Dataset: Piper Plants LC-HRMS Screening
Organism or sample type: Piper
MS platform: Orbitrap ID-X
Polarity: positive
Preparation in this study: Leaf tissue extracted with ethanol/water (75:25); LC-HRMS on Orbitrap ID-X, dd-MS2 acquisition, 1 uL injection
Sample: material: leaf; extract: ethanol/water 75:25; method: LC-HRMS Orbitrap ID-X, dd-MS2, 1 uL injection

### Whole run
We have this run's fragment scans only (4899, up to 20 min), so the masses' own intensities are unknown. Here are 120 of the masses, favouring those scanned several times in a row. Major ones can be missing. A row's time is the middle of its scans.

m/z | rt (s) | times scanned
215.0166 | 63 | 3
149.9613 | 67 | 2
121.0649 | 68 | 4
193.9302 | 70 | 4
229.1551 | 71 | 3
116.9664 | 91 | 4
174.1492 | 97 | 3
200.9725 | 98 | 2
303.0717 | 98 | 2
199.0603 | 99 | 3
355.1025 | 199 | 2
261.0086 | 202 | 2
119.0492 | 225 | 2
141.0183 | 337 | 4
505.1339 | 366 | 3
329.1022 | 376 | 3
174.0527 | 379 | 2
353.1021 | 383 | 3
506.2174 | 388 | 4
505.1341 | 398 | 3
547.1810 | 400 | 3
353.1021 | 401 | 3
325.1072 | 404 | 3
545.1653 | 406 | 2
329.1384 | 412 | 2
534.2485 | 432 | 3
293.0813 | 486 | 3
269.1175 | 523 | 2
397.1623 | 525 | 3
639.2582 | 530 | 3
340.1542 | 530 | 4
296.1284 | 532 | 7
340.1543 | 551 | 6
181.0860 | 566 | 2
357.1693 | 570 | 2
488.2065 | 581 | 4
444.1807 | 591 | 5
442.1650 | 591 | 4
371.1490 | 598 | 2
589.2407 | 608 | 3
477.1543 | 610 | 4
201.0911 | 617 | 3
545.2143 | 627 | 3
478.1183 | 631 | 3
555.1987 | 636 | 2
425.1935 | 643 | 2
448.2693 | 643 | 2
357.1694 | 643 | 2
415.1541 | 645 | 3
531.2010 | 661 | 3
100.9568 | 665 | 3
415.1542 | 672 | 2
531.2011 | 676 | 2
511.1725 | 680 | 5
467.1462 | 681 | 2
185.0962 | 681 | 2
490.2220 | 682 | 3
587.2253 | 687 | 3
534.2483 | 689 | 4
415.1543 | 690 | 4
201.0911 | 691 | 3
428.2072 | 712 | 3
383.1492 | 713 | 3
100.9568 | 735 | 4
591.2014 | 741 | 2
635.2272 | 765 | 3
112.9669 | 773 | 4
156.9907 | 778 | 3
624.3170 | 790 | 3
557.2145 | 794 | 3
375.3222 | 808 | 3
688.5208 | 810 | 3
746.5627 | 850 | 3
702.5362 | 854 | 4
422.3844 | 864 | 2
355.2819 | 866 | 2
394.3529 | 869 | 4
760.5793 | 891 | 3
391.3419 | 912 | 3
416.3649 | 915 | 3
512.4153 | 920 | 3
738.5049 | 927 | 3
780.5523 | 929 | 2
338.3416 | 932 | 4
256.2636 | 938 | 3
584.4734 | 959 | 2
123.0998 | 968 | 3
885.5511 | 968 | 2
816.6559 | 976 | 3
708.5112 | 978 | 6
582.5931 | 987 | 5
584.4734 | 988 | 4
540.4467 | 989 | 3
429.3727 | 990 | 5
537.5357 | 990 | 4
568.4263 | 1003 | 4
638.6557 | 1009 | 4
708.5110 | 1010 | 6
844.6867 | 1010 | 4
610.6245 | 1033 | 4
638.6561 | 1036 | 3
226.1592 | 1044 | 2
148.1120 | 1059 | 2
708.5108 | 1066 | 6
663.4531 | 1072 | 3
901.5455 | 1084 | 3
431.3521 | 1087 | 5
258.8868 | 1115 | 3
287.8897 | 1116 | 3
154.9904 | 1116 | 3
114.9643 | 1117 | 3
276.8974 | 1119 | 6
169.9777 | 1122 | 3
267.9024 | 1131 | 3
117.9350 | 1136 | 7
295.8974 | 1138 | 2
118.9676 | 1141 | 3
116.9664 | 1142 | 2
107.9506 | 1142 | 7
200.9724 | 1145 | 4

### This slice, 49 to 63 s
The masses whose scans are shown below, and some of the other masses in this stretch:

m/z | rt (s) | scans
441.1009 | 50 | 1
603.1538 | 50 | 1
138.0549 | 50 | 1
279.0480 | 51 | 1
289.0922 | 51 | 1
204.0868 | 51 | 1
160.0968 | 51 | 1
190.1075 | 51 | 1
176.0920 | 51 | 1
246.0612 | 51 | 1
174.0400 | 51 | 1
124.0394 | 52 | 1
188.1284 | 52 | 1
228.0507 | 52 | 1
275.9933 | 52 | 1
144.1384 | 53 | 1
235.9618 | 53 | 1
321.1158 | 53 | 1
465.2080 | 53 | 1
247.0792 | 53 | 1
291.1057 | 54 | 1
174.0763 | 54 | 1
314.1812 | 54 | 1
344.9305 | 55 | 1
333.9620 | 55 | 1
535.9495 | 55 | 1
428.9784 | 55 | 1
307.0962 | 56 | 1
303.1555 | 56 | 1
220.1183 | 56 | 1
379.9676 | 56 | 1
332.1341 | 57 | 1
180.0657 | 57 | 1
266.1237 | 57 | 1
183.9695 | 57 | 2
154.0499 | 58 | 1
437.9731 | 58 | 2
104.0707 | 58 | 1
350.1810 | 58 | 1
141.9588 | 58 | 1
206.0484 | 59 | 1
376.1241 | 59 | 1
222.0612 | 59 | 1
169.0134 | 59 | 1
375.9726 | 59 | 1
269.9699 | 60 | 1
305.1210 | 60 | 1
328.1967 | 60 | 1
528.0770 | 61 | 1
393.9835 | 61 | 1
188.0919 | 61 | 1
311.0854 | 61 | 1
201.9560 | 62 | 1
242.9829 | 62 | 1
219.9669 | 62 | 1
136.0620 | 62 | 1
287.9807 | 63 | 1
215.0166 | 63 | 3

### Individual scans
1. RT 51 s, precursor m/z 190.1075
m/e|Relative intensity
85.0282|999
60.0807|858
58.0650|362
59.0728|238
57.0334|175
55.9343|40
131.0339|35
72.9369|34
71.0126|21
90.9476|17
Ion formula C8H16NO4+; adduct and structure open.
Assigned peaks:
- m/z 57.0334 C3H5O+
- m/z 58.0650 C3H8N+
- m/z 60.0807 C3H10N+
- m/z 85.0282 C4H5O2+

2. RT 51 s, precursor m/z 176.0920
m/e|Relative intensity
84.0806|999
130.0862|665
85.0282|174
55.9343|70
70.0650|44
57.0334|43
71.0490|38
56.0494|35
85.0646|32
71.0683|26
C7H14NO4+; most likely C7H13NO4 as [M+H]+. No structure assigned. Class: Carboxylic acids and derivatives.
Assigned peaks:
- m/z 57.0334 C3H5O+
- m/z 70.0650 C4H8N+
- m/z 84.0806 C5H10N+ (loss of C2H4O4)
- m/z 85.0282 C4H5O2+ (loss of C3H9NO2)
- m/z 130.0862 C6H12NO2+ (loss of CH2O2)

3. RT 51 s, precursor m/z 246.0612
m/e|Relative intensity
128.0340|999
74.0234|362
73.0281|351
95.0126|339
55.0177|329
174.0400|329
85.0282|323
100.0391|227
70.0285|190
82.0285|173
Ion formula C9H12NO7+; adduct and structure open. Class: Carboxylic acids and derivatives.
Assigned peaks:
- m/z 55.0177 C3H3O+
- m/z 70.0285 C3H4NO+
- m/z 73.0281 C3H5O2+
- m/z 74.0234 C2H4NO2+
- m/z 82.0285 C4H4NO+
- m/z 85.0282 C4H5O2+
- m/z 95.0126 C5H3O2+
- m/z 100.0391 C4H6NO2+
- m/z 128.0340 C5H6NO3+
- m/z 174.0400 C6H8NO5+ (loss of C3H4O2)

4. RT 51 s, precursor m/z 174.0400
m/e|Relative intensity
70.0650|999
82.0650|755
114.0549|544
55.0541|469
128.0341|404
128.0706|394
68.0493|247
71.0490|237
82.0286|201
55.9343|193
Tentative composition C6H8NO5+.
Assigned peaks:
- m/z 55.0541 C4H7+
- m/z 68.0493 C4H6N+
- m/z 71.0490 C4H7O+
- m/z 82.0286 C4H4NO+ (loss of C2H4O4)
- m/z 128.0341 C5H6NO3+ (loss of CH2O2)

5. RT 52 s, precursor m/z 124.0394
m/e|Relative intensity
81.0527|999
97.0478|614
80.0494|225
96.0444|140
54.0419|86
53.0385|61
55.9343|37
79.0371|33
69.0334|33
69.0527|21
Ion formula C6H6NO2+; adduct and structure open. Much of the strong signal is not assigned to this ion.

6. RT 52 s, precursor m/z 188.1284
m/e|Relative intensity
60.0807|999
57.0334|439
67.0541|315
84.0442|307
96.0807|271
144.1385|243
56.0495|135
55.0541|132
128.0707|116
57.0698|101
Ion formula C9H18NO3+; adduct and structure open.
Assigned peaks:
- m/z 55.0541 C4H7+
- m/z 56.0495 C3H6N+
- m/z 57.0334 C3H5O+
- m/z 57.0698 C4H9+
- m/z 60.0807 C3H10N+
- m/z 67.0541 C5H7+
- m/z 84.0442 C4H6NO+
- m/z 96.0807 C6H10N+ (loss of C3H8O3)
- m/z 128.0707 C6H10NO2+ (loss of C3H8O)
- m/z 144.1385 C8H18NO+ (loss of CO2)

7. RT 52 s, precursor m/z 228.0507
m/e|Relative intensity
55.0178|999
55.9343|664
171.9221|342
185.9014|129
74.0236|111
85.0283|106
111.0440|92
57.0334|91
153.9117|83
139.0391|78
Tentative composition C9H10NO6+.
Assigned peaks:
- m/z 55.0178 C3H3O+
- m/z 57.0334 C3H5O+
- m/z 74.0236 C2H4NO2+
- m/z 85.0283 C4H5O2+
- m/z 111.0440 C6H7O2+
- m/z 139.0391 C7H7O3+ (loss of C2H3NO3)

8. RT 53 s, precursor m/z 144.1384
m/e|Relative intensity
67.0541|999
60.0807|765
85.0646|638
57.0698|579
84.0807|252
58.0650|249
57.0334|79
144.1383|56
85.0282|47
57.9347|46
Ion formula C8H18NO+; adduct and structure open.
Assigned peaks:
- m/z 57.0334 C3H5O+ (loss of C5H13N)
- m/z 57.0698 C4H9+ (loss of C4H9NO)
- m/z 58.0650 C3H8N+ (loss of C5H10O)
- m/z 60.0807 C3H10N+ (loss of C5H8O)
- m/z 67.0541 C5H7+
- m/z 84.0807 C5H10N+ (loss of C3H8O)
- m/z 85.0646 C5H9O+ (loss of C3H9N)
- m/z 144.1383 C8H18NO+ (precursor)

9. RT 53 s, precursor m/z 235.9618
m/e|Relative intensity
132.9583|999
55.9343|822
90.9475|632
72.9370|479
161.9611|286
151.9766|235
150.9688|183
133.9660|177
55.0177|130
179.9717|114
Likely inorganic or metal-containing ion.

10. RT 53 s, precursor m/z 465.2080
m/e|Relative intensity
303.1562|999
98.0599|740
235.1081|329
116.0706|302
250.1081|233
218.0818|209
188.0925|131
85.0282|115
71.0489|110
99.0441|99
Ion formula C19H33N2O11+; adduct and structure open.
Assigned peaks:
- m/z 71.0489 C4H7O+
- m/z 85.0282 C4H5O2+
- m/z 98.0599 C5H8NO+
- m/z 99.0441 C5H7O2+
- m/z 116.0706 C5H10NO2+
- m/z 218.0818 C12H12NO3+
- m/z 235.1081 C12H15N2O3+
- m/z 250.1081 C13H16NO4+

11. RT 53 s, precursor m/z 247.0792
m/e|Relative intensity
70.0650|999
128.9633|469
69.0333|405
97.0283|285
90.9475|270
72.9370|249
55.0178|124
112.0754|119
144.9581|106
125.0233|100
Low-mass fragments fit 112.0754 C6H10NO+, 97.0283 C5H5O2+, 70.0650 C4H8N+, 69.0333 C4H5O+, 55.0178 C3H3O+. Often a marker: 70.0650 (proline immonium); isomers are possible. No formula scored well. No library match.

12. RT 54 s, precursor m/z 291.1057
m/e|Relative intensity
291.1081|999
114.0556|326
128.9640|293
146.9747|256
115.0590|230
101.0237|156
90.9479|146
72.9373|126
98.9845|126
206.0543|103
Low-mass fragments fit 101.0237 C4H5O3+. No formula scored well. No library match.

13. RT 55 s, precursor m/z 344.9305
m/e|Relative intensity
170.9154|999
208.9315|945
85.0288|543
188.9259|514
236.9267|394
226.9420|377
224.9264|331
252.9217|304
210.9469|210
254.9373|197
Likely inorganic or metal-containing ion.

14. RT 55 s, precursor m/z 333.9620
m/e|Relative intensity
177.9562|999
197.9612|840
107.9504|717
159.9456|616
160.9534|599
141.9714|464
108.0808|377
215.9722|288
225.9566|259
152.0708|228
Likely inorganic or metal-containing ion.

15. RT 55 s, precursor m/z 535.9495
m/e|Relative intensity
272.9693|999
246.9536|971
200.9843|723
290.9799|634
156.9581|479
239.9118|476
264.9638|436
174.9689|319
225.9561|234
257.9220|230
Likely inorganic or metal-containing ion.

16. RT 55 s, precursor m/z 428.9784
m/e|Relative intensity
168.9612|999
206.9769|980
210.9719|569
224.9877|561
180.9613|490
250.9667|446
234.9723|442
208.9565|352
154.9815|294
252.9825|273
Likely inorganic or metal-containing ion.

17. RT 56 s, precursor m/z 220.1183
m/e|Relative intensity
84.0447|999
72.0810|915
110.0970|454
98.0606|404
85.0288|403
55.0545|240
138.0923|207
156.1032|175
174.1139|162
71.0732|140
C9H18NO5+; most likely C9H17NO5 as [M+H]+. No structure assigned. Class: Carboxylic acids and derivatives.
Assigned peaks:
- m/z 55.0545 C4H7+
- m/z 72.0810 C4H10N+
- m/z 84.0447 C4H6NO+
- m/z 85.0288 C4H5O2+
- m/z 98.0606 C5H8NO+
- m/z 110.0970 C7H12N+

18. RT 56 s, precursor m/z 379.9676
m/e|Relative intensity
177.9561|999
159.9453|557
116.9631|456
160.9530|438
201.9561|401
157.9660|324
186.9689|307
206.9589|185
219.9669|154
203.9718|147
Likely inorganic or metal-containing ion.

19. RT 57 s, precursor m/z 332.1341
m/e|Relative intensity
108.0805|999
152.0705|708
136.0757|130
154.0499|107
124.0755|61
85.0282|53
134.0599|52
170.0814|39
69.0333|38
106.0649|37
Ion formula C14H22NO8+; adduct and structure open. Class: Pyridines and derivatives.
Assigned peaks:
- m/z 85.0282 C4H5O2+
- m/z 108.0805 C7H10N+
- m/z 124.0755 C7H10NO+
- m/z 134.0599 C8H8NO+
- m/z 136.0757 C8H10NO+
- m/z 152.0705 C8H10NO2+
- m/z 154.0499 C7H8NO3+

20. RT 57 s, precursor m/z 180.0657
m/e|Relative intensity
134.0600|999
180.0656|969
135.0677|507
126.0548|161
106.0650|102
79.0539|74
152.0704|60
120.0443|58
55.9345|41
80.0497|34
C9H10NO3+; most likely C9H9NO3 as [M+H]+. No structure assigned.
Assigned peaks:
- m/z 79.0539 C6H7+
- m/z 106.0650 C7H8N+ (loss of C2H2O3)
- m/z 120.0443 C7H6NO+ (loss of C2H4O2)
- m/z 126.0548 C6H8NO2+ (loss of C3H2O)
- m/z 134.0600 C8H8NO+ (loss of CH2O2)
- m/z 135.0677 C8H9NO+•
- m/z 152.0704 C8H10NO2+ (loss of CO)
- m/z 180.0656 C9H10NO3+ (precursor)

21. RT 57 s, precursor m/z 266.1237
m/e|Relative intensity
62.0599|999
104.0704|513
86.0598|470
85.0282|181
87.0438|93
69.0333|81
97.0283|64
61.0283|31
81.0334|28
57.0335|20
Ion formula C10H20NO7+; adduct and structure open. Class: Organooxygen compounds.
Assigned peaks:
- m/z 62.0599 C2H8NO+
- m/z 69.0333 C4H5O+
- m/z 85.0282 C4H5O2+
- m/z 86.0598 C4H8NO+
- m/z 87.0438 C4H7O2+
- m/z 97.0283 C5H5O2+
- m/z 104.0704 C4H10NO2+

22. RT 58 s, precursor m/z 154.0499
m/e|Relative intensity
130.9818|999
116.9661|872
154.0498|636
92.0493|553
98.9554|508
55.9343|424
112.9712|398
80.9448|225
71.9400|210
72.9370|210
C7H8NO3+; most likely C7H7NO3 as [M+H]+. No structure assigned. Much of the strong signal is not assigned to this ion.

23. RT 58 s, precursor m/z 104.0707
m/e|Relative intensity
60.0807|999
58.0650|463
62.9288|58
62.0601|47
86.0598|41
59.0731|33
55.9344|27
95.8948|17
Ion formula C4H10NO2+; adduct and structure open.
Assigned peaks:
- m/z 58.0650 C3H8N+ (loss of CH2O2)
- m/z 60.0807 C3H10N+ (loss of CO2)
- m/z 62.0601 C2H8NO+ (loss of C2H2O)
- m/z 86.0598 C4H8NO+ (loss of H2O)

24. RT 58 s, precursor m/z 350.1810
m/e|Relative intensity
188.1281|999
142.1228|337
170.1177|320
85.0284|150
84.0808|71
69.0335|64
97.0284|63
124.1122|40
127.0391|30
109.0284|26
C15H28NO8+; most likely C15H27NO8 as [M+H]+. No structure assigned.
Assigned peaks:
- m/z 69.0335 C4H5O+
- m/z 84.0808 C5H10N+
- m/z 85.0284 C4H5O2+
- m/z 97.0284 C5H5O2+
- m/z 142.1228 C8H16NO+
- m/z 170.1177 C9H16NO2+
- m/z 188.1281 C9H18NO3+

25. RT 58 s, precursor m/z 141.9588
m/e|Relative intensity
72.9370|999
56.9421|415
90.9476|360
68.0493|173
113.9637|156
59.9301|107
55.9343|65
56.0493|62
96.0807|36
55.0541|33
Likely inorganic or metal-containing ion.

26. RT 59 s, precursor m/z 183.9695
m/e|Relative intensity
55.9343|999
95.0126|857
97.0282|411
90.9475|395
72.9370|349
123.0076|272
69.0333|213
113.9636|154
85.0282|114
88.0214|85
Likely inorganic or metal-containing ion. A better scan would help confirm this.

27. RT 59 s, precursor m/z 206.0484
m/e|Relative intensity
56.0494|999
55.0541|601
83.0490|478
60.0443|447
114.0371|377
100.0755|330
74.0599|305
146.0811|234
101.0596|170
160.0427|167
C7H12NO4S+; most likely C7H11NO4S as [M+H]+. No structure assigned.
Assigned peaks:
- m/z 55.0541 C4H7+
- m/z 56.0494 C3H6N+
- m/z 60.0443 C2H6NO+
- m/z 74.0599 C3H8NO+
- m/z 83.0490 C5H7O+
- m/z 100.0755 C5H10NO+
- m/z 101.0596 C5H9O2+
- m/z 114.0371 C5H8NS+ (loss of C2H4O4)
- m/z 146.0811 C6H12NO3+ (loss of COS)
- m/z 160.0427 C6H10NO2S+ (loss of CH2O2)

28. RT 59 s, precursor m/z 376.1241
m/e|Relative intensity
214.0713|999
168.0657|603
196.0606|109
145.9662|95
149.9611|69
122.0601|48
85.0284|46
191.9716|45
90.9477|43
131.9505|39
C15H22NO10+; most likely C15H21NO10 as [M+H]+. No structure assigned.
Assigned peaks:
- m/z 85.0284 C4H5O2+
- m/z 122.0601 C7H8NO+
- m/z 168.0657 C8H10NO3+
- m/z 196.0606 C9H10NO4+
- m/z 214.0713 C9H12NO5+

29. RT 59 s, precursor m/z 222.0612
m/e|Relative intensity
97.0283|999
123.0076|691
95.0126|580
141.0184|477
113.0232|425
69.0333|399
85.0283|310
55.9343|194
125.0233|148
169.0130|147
C7H12NO7+; most likely C7H8O7 as [M+NH4]+. No structure assigned.
Assigned peaks:
- m/z 69.0333 C4H5O+
- m/z 85.0283 C4H5O2+
- m/z 95.0126 C5H3O2+
- m/z 97.0283 C5H5O2+
- m/z 113.0232 C5H5O3+
- m/z 125.0233 C6H5O3+
- m/z 141.0184 C6H5O4+
- m/z 169.0130 C7H5O5+ (loss of 2 H2O + NH3)

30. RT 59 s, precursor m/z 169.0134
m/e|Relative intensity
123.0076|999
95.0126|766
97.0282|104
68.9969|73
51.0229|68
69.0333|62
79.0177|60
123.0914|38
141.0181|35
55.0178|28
Elutes with scan 29, and together they fit one molecule, C7H8O7, as [M+NH4]+ there and [M+H-2H2O]+ here. That would make the ion C7H5O5+.
Assigned peaks:
- m/z 51.0229 C4H3+
- m/z 68.9969 C3HO2+
- m/z 69.0333 C4H5O+ (loss of C3O4)
- m/z 79.0177 C5H3O+ (loss of C2H2O4)
- m/z 95.0126 C5H3O2+ (loss of C2H2O3)
- m/z 97.0282 C5H5O2+ (loss of C2O3)

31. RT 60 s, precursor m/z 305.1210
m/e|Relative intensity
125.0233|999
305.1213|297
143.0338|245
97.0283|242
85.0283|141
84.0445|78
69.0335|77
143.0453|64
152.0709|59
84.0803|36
Low-mass fragments fit 152.0709 C8H10NO2+, 143.0453 C5H7N2O3+, 143.0338 C6H7O4+, 125.0233 C6H5O3+, 97.0283 C5H5O2+, 85.0283 C4H5O2+, 84.0445 C4H6NO+, 69.0335 C4H5O+. Formula candidates: C11H22NaO8+, score 0.38; C17H21O3S+, score 0.23. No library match.

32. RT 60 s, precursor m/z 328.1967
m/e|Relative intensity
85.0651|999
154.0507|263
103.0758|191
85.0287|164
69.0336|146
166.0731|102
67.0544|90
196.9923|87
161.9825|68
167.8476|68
Formula candidates: C13H30NO8+, score 0.57. If right, neutral C13H26O8, [M+NH4]+. If C13H30NO8+: peaks explained: 103.0758 C5H11O2+, 85.0651 C5H9O+, 85.0287 C4H5O2+, 69.0336 C4H5O+, 67.0544 C5H7+. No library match.

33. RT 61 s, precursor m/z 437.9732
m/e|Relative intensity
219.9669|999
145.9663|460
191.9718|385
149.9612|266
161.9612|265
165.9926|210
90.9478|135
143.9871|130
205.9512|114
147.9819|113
Likely inorganic or metal-containing ion.

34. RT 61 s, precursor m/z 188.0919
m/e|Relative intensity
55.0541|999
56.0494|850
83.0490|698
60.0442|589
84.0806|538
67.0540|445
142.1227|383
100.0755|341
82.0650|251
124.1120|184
Ion formula C8H14NO4+; adduct and structure open.
Assigned peaks:
- m/z 55.0541 C4H7+
- m/z 56.0494 C3H6N+
- m/z 60.0442 C2H6NO+
- m/z 67.0540 C5H7+
- m/z 82.0650 C5H8N+
- m/z 83.0490 C5H7O+
- m/z 84.0806 C5H10N+
- m/z 100.0755 C5H10NO+ (loss of C3H4O3)

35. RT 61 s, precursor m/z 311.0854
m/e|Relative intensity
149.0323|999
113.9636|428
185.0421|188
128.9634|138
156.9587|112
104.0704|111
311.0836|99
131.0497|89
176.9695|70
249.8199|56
Precursor loses C6H10O5 to 149.0323. Low-mass fragments fit 104.0704 C4H10NO2+. No formula scored well. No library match.

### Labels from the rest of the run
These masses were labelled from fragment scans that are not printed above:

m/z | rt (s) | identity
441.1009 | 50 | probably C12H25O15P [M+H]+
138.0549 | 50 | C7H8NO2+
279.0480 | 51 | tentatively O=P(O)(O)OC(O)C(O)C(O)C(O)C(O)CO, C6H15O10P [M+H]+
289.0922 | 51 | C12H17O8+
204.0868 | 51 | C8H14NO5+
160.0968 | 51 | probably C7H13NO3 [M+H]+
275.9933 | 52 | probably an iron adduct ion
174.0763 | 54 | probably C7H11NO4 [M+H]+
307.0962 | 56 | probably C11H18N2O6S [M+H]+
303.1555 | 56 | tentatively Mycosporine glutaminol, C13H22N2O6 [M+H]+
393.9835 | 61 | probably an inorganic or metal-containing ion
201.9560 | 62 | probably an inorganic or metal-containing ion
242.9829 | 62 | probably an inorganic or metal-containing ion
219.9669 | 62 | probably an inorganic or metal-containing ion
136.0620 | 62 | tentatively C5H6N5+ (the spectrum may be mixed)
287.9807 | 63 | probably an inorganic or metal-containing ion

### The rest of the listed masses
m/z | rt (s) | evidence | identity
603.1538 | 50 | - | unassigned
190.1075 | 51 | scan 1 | C8H16NO4+
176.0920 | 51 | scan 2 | probably C7H13NO4 [M+H]+
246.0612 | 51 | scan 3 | C9H12NO7+
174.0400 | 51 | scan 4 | tentatively C6H8NO5+
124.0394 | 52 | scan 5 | probably C6H6NO2+ (the spectrum may be mixed)
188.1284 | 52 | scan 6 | C9H18NO3+
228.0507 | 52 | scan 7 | tentatively C9H10NO6+
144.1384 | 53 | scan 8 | C8H18NO+
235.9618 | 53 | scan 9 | probably an inorganic or metal-containing ion
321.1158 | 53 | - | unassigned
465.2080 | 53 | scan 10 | C19H33N2O11+
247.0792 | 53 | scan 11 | unassigned
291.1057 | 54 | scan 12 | unassigned
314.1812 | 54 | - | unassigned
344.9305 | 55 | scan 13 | probably an inorganic or metal-containing ion
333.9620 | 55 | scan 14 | probably an inorganic or metal-containing ion
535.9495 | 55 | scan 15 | probably an inorganic or metal-containing ion
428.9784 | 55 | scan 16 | probably an inorganic or metal-containing ion
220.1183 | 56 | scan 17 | probably C9H17NO5 [M+H]+
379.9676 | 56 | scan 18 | probably an inorganic or metal-containing ion
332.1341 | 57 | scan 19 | C14H22NO8+
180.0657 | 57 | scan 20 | probably C9H9NO3 [M+H]+
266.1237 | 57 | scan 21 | C10H20NO7+
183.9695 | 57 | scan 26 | probably an inorganic or metal-containing ion
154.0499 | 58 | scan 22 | probably C7H7NO3 [M+H]+ (the spectrum may be mixed)
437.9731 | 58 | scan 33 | probably an inorganic or metal-containing ion
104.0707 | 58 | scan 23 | C4H10NO2+
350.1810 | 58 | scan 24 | probably C15H27NO8 [M+H]+
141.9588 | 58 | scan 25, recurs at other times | probably an inorganic or metal-containing ion (perhaps background, or a peak's tail)
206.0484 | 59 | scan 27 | probably C7H11NO4S [M+H]+
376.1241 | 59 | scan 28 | probably C15H21NO10 [M+H]+
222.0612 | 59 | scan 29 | probably C7H8O7 [M+NH4]+
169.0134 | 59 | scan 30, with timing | probably [M+H-2H2O]+ of the molecule that gives 222.0612 (C7H8O7)
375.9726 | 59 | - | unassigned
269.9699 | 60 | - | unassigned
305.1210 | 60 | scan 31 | unassigned
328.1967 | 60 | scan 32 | unassigned
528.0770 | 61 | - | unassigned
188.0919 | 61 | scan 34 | C8H14NO4+
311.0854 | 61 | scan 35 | unassigned
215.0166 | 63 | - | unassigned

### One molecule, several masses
- At 59 s, 2 masses probably come from one molecule, C7H8O7: 222.0612 [M+NH4]+ and 169.0134 [M+H-2H2O]+.